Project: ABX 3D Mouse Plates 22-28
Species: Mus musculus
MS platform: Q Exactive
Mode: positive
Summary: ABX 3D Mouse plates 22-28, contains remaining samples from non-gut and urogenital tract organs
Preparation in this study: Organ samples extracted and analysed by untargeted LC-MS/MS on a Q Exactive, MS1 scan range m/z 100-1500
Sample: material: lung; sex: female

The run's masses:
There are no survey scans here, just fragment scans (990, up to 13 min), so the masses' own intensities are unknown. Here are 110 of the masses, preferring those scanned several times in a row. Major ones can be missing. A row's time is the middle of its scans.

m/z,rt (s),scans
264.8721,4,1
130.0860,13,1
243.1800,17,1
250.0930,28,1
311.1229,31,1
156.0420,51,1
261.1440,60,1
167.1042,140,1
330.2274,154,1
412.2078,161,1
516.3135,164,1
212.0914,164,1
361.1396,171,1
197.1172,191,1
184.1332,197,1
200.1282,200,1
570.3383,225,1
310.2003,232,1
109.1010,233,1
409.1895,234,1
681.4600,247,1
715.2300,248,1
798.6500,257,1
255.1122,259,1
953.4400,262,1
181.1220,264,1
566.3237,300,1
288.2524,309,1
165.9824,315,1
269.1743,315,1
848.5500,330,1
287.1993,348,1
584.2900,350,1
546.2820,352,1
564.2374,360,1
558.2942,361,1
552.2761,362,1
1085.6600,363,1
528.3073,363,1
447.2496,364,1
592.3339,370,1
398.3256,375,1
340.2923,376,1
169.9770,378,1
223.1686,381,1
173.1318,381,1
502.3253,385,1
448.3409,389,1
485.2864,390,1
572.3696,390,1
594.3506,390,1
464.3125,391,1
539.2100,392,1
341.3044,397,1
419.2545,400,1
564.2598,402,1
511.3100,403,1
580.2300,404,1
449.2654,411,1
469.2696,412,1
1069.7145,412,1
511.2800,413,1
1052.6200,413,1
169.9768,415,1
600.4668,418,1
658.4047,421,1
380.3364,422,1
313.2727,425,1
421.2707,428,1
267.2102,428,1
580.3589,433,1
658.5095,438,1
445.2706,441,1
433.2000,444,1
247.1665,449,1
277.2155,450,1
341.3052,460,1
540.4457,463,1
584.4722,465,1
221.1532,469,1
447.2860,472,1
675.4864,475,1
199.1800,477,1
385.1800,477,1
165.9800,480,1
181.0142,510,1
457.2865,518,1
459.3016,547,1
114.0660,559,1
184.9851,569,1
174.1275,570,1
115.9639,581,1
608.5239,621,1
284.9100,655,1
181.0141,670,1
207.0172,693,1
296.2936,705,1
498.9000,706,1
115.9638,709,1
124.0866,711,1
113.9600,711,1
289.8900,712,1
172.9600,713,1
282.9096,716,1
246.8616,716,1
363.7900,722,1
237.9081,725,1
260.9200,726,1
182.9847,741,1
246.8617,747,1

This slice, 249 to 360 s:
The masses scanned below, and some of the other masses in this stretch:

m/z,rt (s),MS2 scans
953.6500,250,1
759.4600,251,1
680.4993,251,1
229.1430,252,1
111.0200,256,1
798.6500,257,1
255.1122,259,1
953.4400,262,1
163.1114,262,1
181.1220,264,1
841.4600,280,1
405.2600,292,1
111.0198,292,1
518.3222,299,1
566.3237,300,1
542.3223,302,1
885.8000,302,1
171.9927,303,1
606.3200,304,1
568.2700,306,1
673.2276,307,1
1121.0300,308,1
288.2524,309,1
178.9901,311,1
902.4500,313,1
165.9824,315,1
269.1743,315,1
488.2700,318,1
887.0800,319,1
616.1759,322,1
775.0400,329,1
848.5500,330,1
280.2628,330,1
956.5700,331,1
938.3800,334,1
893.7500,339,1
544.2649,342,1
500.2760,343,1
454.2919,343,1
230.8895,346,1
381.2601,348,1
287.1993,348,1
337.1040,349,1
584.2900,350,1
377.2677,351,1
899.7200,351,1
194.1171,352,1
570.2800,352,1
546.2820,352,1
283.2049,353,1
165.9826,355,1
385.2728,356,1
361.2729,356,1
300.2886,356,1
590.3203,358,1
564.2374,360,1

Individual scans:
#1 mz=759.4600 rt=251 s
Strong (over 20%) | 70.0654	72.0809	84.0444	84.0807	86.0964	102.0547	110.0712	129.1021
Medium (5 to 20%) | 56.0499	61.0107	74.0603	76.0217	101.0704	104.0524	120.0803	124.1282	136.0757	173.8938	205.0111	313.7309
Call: By mass alone: 136.0757 C8H10NO+, 129.1021 C6H13N2O+, 120.0803 C8H10N+, 110.0712 C5H8N3+, 102.0547 C4H8NO2+, 101.0704 C4H9N2O+, 86.0964 C5H12N+, 84.0807 C5H10N+, 84.0444 C4H6NO+, 74.0603 C3H8NO+, 72.0809 C4H10N+, 70.0654 C4H8N+, 56.0499 C3H6N+. Often a marker: 120.0803 (phenylalanine immonium), 110.0712 (histidine immonium), 86.0964 (leucine or isoleucine immonium); isomers are possible. No formula scored well. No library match.

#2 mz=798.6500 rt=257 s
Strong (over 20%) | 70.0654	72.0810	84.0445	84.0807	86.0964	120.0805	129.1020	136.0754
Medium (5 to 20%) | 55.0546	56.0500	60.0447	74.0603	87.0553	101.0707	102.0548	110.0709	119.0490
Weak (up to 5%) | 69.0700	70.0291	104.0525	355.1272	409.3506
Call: By mass alone: 136.0754 C8H10NO+, 129.1020 C6H13N2O+, 120.0805 C8H10N+, 110.0709 C5H8N3+, 102.0548 C4H8NO2+, 101.0707 C4H9N2O+, 87.0553 C3H7N2O+, 86.0964 C5H12N+, 84.0807 C5H10N+, 84.0445 C4H6NO+, 74.0603 C3H8NO+, 72.0810 C4H10N+, 70.0654 C4H8N+, 60.0447 C2H6NO+, 56.0500 C3H6N+, 55.0546 C4H7+. Often a marker: 136.0754 (tyrosine immonium), 120.0805 (phenylalanine immonium), 86.0964 (leucine or isoleucine immonium); isomers are possible. No formula scored well. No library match.

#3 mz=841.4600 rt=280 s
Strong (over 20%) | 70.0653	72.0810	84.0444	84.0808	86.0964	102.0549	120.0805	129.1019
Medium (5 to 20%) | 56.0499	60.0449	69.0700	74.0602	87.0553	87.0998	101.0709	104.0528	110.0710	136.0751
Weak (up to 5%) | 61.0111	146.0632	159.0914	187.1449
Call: By mass alone: 129.1019 C6H13N2O+, 120.0805 C8H10N+, 110.0710 C5H8N3+, 102.0549 C4H8NO2+, 101.0709 C4H9N2O+, 87.0553 C3H7N2O+, 86.0964 C5H12N+, 84.0808 C5H10N+, 84.0444 C4H6NO+, 74.0602 C3H8NO+, 72.0810 C4H10N+, 70.0653 C4H8N+, 69.0700 C5H9+, 60.0449 C2H6NO+, 56.0499 C3H6N+. Often a marker: 120.0805 (phenylalanine immonium), 110.0710 (histidine immonium), 86.0964 (leucine or isoleucine immonium); isomers are possible. No formula scored well. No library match.

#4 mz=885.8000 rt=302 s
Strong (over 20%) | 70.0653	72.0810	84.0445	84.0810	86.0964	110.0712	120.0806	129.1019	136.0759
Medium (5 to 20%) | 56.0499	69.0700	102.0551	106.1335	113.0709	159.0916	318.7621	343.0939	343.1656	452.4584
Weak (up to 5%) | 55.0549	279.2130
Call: By mass alone: 159.0916 C10H11N2+, 136.0759 C8H10NO+, 129.1019 C6H13N2O+, 120.0806 C8H10N+, 113.0709 C5H9N2O+, 110.0712 C5H8N3+, 102.0551 C4H8NO2+, 86.0964 C5H12N+, 84.0810 C5H10N+, 84.0445 C4H6NO+, 72.0810 C4H10N+, 70.0653 C4H8N+, 69.0700 C5H9+, 56.0499 C3H6N+. Often a marker: 136.0759 (tyrosine immonium), 120.0806 (phenylalanine immonium), 110.0712 (histidine immonium); isomers are possible. No formula scored well. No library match.

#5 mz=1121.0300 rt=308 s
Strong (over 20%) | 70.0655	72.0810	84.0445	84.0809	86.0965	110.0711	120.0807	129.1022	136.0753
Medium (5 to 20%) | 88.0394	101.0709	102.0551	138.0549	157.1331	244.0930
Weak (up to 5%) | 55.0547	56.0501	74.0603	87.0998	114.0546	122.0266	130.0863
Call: By mass alone: 157.1331 C8H17N2O+, 138.0549 C7H8NO2+, 136.0753 C8H10NO+, 129.1022 C6H13N2O+, 120.0807 C8H10N+, 110.0711 C5H8N3+, 102.0551 C4H8NO2+, 101.0709 C4H9N2O+, 88.0394 C3H6NO2+, 86.0965 C5H12N+, 84.0809 C5H10N+, 84.0445 C4H6NO+, 72.0810 C4H10N+, 70.0655 C4H8N+. Often a marker: 136.0753 (tyrosine immonium), 120.0807 (phenylalanine immonium), 110.0711 (histidine immonium); isomers are possible. No formula scored well. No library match.

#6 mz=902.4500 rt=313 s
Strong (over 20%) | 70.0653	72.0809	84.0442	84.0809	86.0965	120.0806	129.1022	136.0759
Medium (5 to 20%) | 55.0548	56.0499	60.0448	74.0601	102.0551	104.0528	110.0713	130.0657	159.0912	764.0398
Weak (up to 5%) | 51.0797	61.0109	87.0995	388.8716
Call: By mass alone: 159.0912 C10H11N2+, 136.0759 C8H10NO+, 129.1022 C6H13N2O+, 120.0806 C8H10N+, 110.0713 C5H8N3+, 102.0551 C4H8NO2+, 86.0965 C5H12N+, 84.0809 C5H10N+, 84.0442 C4H6NO+, 74.0601 C3H8NO+, 72.0809 C4H10N+, 70.0653 C4H8N+, 60.0448 C2H6NO+, 56.0499 C3H6N+, 55.0548 C4H7+. Often a marker: 136.0759 (tyrosine immonium), 120.0806 (phenylalanine immonium), 110.0713 (histidine immonium); isomers are possible. No formula scored well. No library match.

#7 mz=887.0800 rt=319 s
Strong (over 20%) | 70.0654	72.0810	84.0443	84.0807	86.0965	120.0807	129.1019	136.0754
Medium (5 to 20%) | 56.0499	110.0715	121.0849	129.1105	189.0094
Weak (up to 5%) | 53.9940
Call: By mass alone: 136.0754 C8H10NO+, 129.1019 C6H13N2O+, 120.0807 C8H10N+, 110.0715 C5H8N3+, 86.0965 C5H12N+, 84.0807 C5H10N+, 84.0443 C4H6NO+, 72.0810 C4H10N+, 70.0654 C4H8N+, 56.0499 C3H6N+. Often a marker: 136.0754 (tyrosine immonium), 120.0807 (phenylalanine immonium), 86.0965 (leucine or isoleucine immonium); isomers are possible. No formula scored well. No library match.

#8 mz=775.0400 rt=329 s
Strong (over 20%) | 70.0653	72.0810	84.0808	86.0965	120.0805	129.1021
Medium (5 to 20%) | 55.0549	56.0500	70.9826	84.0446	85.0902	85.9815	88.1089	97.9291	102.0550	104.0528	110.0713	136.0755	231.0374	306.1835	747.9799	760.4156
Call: By mass alone: 136.0755 C8H10NO+, 129.1021 C6H13N2O+, 120.0805 C8H10N+, 110.0713 C5H8N3+, 102.0550 C4H8NO2+, 86.0965 C5H12N+, 84.0808 C5H10N+, 84.0446 C4H6NO+, 72.0810 C4H10N+, 70.0653 C4H8N+, 56.0500 C3H6N+. Often a marker: 120.0805 (phenylalanine immonium), 86.0965 (leucine or isoleucine immonium), 84.0808 (lysine or pipecolate immonium); isomers are possible. No formula scored well. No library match.

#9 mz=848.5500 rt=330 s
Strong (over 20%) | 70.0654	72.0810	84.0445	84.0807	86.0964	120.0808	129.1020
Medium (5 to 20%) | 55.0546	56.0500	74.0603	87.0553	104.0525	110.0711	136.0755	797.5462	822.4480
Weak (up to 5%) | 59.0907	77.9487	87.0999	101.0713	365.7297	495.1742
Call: By mass alone: 136.0755 C8H10NO+, 129.1020 C6H13N2O+, 120.0808 C8H10N+, 110.0711 C5H8N3+, 87.0553 C3H7N2O+, 86.0964 C5H12N+, 84.0807 C5H10N+, 84.0445 C4H6NO+, 74.0603 C3H8NO+, 72.0810 C4H10N+, 70.0654 C4H8N+, 56.0500 C3H6N+, 55.0546 C4H7+. Often a marker: 120.0808 (phenylalanine immonium), 110.0711 (histidine immonium), 86.0964 (leucine or isoleucine immonium); isomers are possible. No formula scored well. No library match.

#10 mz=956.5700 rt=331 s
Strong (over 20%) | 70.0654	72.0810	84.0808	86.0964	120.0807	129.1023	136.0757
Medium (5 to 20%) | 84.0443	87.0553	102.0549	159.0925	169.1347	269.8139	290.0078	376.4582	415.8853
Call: By mass alone: 136.0757 C8H10NO+, 129.1023 C6H13N2O+, 120.0807 C8H10N+, 102.0549 C4H8NO2+, 87.0553 C3H7N2O+, 86.0964 C5H12N+, 84.0808 C5H10N+, 84.0443 C4H6NO+, 72.0810 C4H10N+, 70.0654 C4H8N+. Often a marker: 136.0757 (tyrosine immonium), 120.0807 (phenylalanine immonium), 86.0964 (leucine or isoleucine immonium); isomers are possible. No formula scored well. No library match.

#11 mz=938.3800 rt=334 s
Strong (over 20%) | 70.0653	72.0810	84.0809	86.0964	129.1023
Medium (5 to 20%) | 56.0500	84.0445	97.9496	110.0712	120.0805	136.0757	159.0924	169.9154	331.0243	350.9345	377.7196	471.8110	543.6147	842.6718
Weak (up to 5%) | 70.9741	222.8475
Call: By mass alone: 136.0757 C8H10NO+, 129.1023 C6H13N2O+, 120.0805 C8H10N+, 110.0712 C5H8N3+, 86.0964 C5H12N+, 84.0809 C5H10N+, 84.0445 C4H6NO+, 72.0810 C4H10N+, 70.0653 C4H8N+, 56.0500 C3H6N+. Often a marker: 120.0805 (phenylalanine immonium), 86.0964 (leucine or isoleucine immonium), 84.0809 (lysine or pipecolate immonium); isomers are possible. No formula scored well. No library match.

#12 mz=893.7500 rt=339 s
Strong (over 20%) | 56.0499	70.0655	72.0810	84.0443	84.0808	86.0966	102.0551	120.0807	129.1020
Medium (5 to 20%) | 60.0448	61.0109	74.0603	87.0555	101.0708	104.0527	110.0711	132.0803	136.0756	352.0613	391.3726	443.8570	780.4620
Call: By mass alone: 136.0756 C8H10NO+, 132.0803 C9H10N+, 129.1020 C6H13N2O+, 120.0807 C8H10N+, 110.0711 C5H8N3+, 102.0551 C4H8NO2+, 101.0708 C4H9N2O+, 87.0555 C3H7N2O+, 86.0966 C5H12N+, 84.0808 C5H10N+, 84.0443 C4H6NO+, 74.0603 C3H8NO+, 72.0810 C4H10N+, 70.0655 C4H8N+, 60.0448 C2H6NO+, 56.0499 C3H6N+. Often a marker: 120.0807 (phenylalanine immonium), 86.0966 (leucine or isoleucine immonium), 84.0808 (lysine or pipecolate immonium); isomers are possible. No formula scored well. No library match.

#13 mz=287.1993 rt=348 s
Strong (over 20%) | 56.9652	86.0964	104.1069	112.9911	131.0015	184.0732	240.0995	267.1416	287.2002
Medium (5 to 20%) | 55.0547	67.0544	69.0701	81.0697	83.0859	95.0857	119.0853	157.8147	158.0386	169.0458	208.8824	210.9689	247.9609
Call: By mass alone: 119.0853 C9H11+, 95.0857 C7H11+, 86.0964 C5H12N+, 83.0859 C6H11+, 81.0697 C6H9+, 69.0701 C5H9+, 67.0544 C5H7+, 55.0547 C4H7+. No formula scored well. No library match.

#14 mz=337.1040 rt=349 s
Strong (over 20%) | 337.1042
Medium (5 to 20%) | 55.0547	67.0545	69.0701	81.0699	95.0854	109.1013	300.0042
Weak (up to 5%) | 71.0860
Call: Best ion formula, uncertain: C18H18NaO5+.
Fragment ions: 55.0547 C4H7+; 67.0545 C5H7+; 69.0701 C5H9+; 71.0860 C5H11+; 81.0699 C6H9+; 95.0854 C7H11+; 109.1013 C8H13+; 337.1042 C18H18NaO5+ (precursor)

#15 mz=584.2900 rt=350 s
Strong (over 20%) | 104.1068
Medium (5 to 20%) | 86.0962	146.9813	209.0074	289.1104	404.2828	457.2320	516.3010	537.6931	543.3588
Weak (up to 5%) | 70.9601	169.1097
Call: By mass alone: 104.1068 C5H14NO+, 86.0962 C5H12N+. Often a marker: 104.1068 (choline); isomers are possible. No formula scored well. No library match.

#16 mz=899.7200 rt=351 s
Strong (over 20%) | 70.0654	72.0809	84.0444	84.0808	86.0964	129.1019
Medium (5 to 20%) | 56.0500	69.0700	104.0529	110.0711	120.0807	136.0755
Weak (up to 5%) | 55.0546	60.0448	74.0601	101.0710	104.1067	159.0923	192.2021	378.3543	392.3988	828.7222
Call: By mass alone: 136.0755 C8H10NO+, 129.1019 C6H13N2O+, 120.0807 C8H10N+, 110.0711 C5H8N3+, 86.0964 C5H12N+, 84.0808 C5H10N+, 84.0444 C4H6NO+, 72.0809 C4H10N+, 70.0654 C4H8N+, 69.0700 C5H9+, 56.0500 C3H6N+. Often a marker: 120.0807 (phenylalanine immonium), 110.0711 (histidine immonium), 86.0964 (leucine or isoleucine immonium); isomers are possible. No formula scored well. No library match.

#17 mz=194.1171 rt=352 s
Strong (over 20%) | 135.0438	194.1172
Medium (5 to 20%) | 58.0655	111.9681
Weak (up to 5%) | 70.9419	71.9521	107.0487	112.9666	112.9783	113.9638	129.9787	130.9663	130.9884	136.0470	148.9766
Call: Tentatively (4-carboxyphenyl)methyl-trimethylazanium, C[N+](C)(C)Cc1ccc(C(=O)O)cc1 (C11H16NO2, [M]+).
Ranked candidates for C11H16NO2 [M]+: (4-carboxyphenyl)methyl-trimethylazanium, C[N+](C)(C)Cc1ccc(C(=O)O)cc1: 52%; not listed: 48%
Fragment ions: 58.0655 C3H8N+; 107.0487 C7H7O+ (loss of C4H9NO); 135.0438 C8H7O2+ (loss of C3H9N); 194.1172 C11H16NO2+ (precursor)

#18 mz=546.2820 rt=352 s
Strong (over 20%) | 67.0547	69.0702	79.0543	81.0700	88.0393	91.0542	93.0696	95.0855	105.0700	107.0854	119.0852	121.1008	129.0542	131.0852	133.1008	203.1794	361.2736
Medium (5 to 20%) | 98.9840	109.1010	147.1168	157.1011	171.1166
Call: A weak lead: LPS 20:4, C26H44NO9P, [M+H]+.
Fragment ions: 67.0547 C5H7+; 69.0702 C5H9+; 79.0543 C6H7+; 81.0700 C6H9+; 88.0393 C3H6NO2+; 91.0542 C7H7+; 93.0696 C7H9+; 95.0855 C7H11+; 98.9840 H4O4P+; 105.0700 C8H9+; 107.0854 C8H11+; 109.1010 C8H13+; 119.0852 C9H11+; 121.1008 C9H13+; 129.0542 C6H9O3+; 131.0852 C10H11+; 133.1008 C10H13+; 147.1168 C11H15+; 157.1011 C12H13+; 171.1166 C13H15+; 203.1794 C15H23+; 361.2736 C23H37O3+

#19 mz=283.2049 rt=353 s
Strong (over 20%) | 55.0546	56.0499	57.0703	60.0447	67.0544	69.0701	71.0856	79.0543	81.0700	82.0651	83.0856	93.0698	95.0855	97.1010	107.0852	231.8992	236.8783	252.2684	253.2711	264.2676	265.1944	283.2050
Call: The ion is C20H27O+. A better scan would help confirm this.
Fragment ions: 55.0546 C4H7+; 57.0703 C4H9+; 67.0544 C5H7+; 69.0701 C5H9+; 71.0856 C5H11+; 79.0543 C6H7+; 81.0700 C6H9+; 83.0856 C6H11+; 93.0698 C7H9+; 95.0855 C7H11+; 97.1010 C7H13+; 107.0852 C8H11+; 265.1944 C20H25+ (loss of H2O); 283.2050 C20H27O+ (precursor)

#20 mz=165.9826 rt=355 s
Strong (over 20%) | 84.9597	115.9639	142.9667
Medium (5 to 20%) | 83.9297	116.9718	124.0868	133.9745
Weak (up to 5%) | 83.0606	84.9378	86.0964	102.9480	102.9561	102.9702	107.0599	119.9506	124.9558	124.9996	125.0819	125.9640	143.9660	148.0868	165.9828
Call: Likely inorganic or metal-containing ion.

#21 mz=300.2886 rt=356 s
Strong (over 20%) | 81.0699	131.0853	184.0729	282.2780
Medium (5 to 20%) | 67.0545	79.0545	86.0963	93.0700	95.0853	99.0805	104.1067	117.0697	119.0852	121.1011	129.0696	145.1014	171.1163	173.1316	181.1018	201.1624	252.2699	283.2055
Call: Neutral losses: H2O to 282.2780. By mass alone: 104.1067 C5H14NO+, 99.0805 C6H11O+, 95.0853 C7H11+, 93.0700 C7H9+, 86.0963 C5H12N+, 81.0699 C6H9+, 79.0545 C6H7+, 67.0545 C5H7+. Often a marker: 104.1067 (choline); isomers are possible. No formula scored well. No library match.

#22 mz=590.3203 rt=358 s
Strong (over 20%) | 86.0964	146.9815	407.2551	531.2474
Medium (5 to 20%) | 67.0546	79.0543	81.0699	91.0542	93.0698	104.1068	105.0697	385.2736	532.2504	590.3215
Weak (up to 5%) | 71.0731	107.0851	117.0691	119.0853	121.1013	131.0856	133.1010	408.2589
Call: A weak lead: LPC 22:6, C30H50NO7P, [M+Na]+.
Fragment ions: 67.0546 C5H7+; 79.0543 C6H7+; 81.0699 C6H9+; 86.0964 C5H12N+; 91.0542 C7H7+; 93.0698 C7H9+; 104.1068 C5H14NO+; 105.0697 C8H9+; 146.9815 C2H5NaO4P+; 385.2736 C25H37O3+; 531.2474 C27H41NaO7P+ (loss of C3H9N); 590.3215 C30H50NNaO7P+ (precursor)

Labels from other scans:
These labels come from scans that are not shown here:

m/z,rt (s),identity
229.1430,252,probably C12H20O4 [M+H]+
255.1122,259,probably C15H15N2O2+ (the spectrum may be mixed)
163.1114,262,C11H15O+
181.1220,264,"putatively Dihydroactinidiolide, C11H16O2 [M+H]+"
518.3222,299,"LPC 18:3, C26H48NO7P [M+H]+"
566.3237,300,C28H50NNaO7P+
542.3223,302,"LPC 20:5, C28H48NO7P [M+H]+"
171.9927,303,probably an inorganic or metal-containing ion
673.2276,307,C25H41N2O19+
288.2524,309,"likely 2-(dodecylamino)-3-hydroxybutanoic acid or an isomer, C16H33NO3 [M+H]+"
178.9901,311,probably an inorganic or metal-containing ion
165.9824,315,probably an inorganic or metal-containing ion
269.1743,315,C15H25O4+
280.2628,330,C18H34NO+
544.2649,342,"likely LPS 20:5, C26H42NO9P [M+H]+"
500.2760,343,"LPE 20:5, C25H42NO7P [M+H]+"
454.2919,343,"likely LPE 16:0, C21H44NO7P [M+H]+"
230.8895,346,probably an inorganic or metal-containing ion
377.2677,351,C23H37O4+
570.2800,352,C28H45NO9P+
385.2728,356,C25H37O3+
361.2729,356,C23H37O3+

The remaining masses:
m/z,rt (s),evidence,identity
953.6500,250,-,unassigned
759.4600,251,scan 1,unassigned
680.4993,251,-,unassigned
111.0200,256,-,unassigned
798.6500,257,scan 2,unassigned
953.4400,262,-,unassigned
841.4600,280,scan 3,unassigned
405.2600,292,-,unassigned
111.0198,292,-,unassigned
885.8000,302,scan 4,unassigned
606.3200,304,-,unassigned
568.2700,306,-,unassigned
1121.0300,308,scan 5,unassigned
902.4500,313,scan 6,unassigned
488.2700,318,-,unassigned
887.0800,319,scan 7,unassigned
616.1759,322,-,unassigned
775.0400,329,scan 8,unassigned
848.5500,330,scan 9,unassigned
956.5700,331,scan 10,unassigned
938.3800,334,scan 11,unassigned
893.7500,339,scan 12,unassigned
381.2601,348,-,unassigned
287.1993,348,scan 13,unassigned
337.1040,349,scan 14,tentatively C18H18NaO5+
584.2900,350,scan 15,unassigned
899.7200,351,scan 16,unassigned
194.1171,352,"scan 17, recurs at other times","tentatively (4-carboxyphenyl)methyl-trimethylazanium, C11H16NO2 [M]+, usually a lab contaminant (perhaps background, or a peak's tail)"
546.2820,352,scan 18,"tentatively LPS 20:4, C26H44NO9P [M+H]+"
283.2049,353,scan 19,probably C20H27O+
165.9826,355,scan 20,probably an inorganic or metal-containing ion
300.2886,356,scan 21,unassigned
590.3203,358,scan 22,"tentatively LPC 22:6, C30H50NO7P [M+Na]+"
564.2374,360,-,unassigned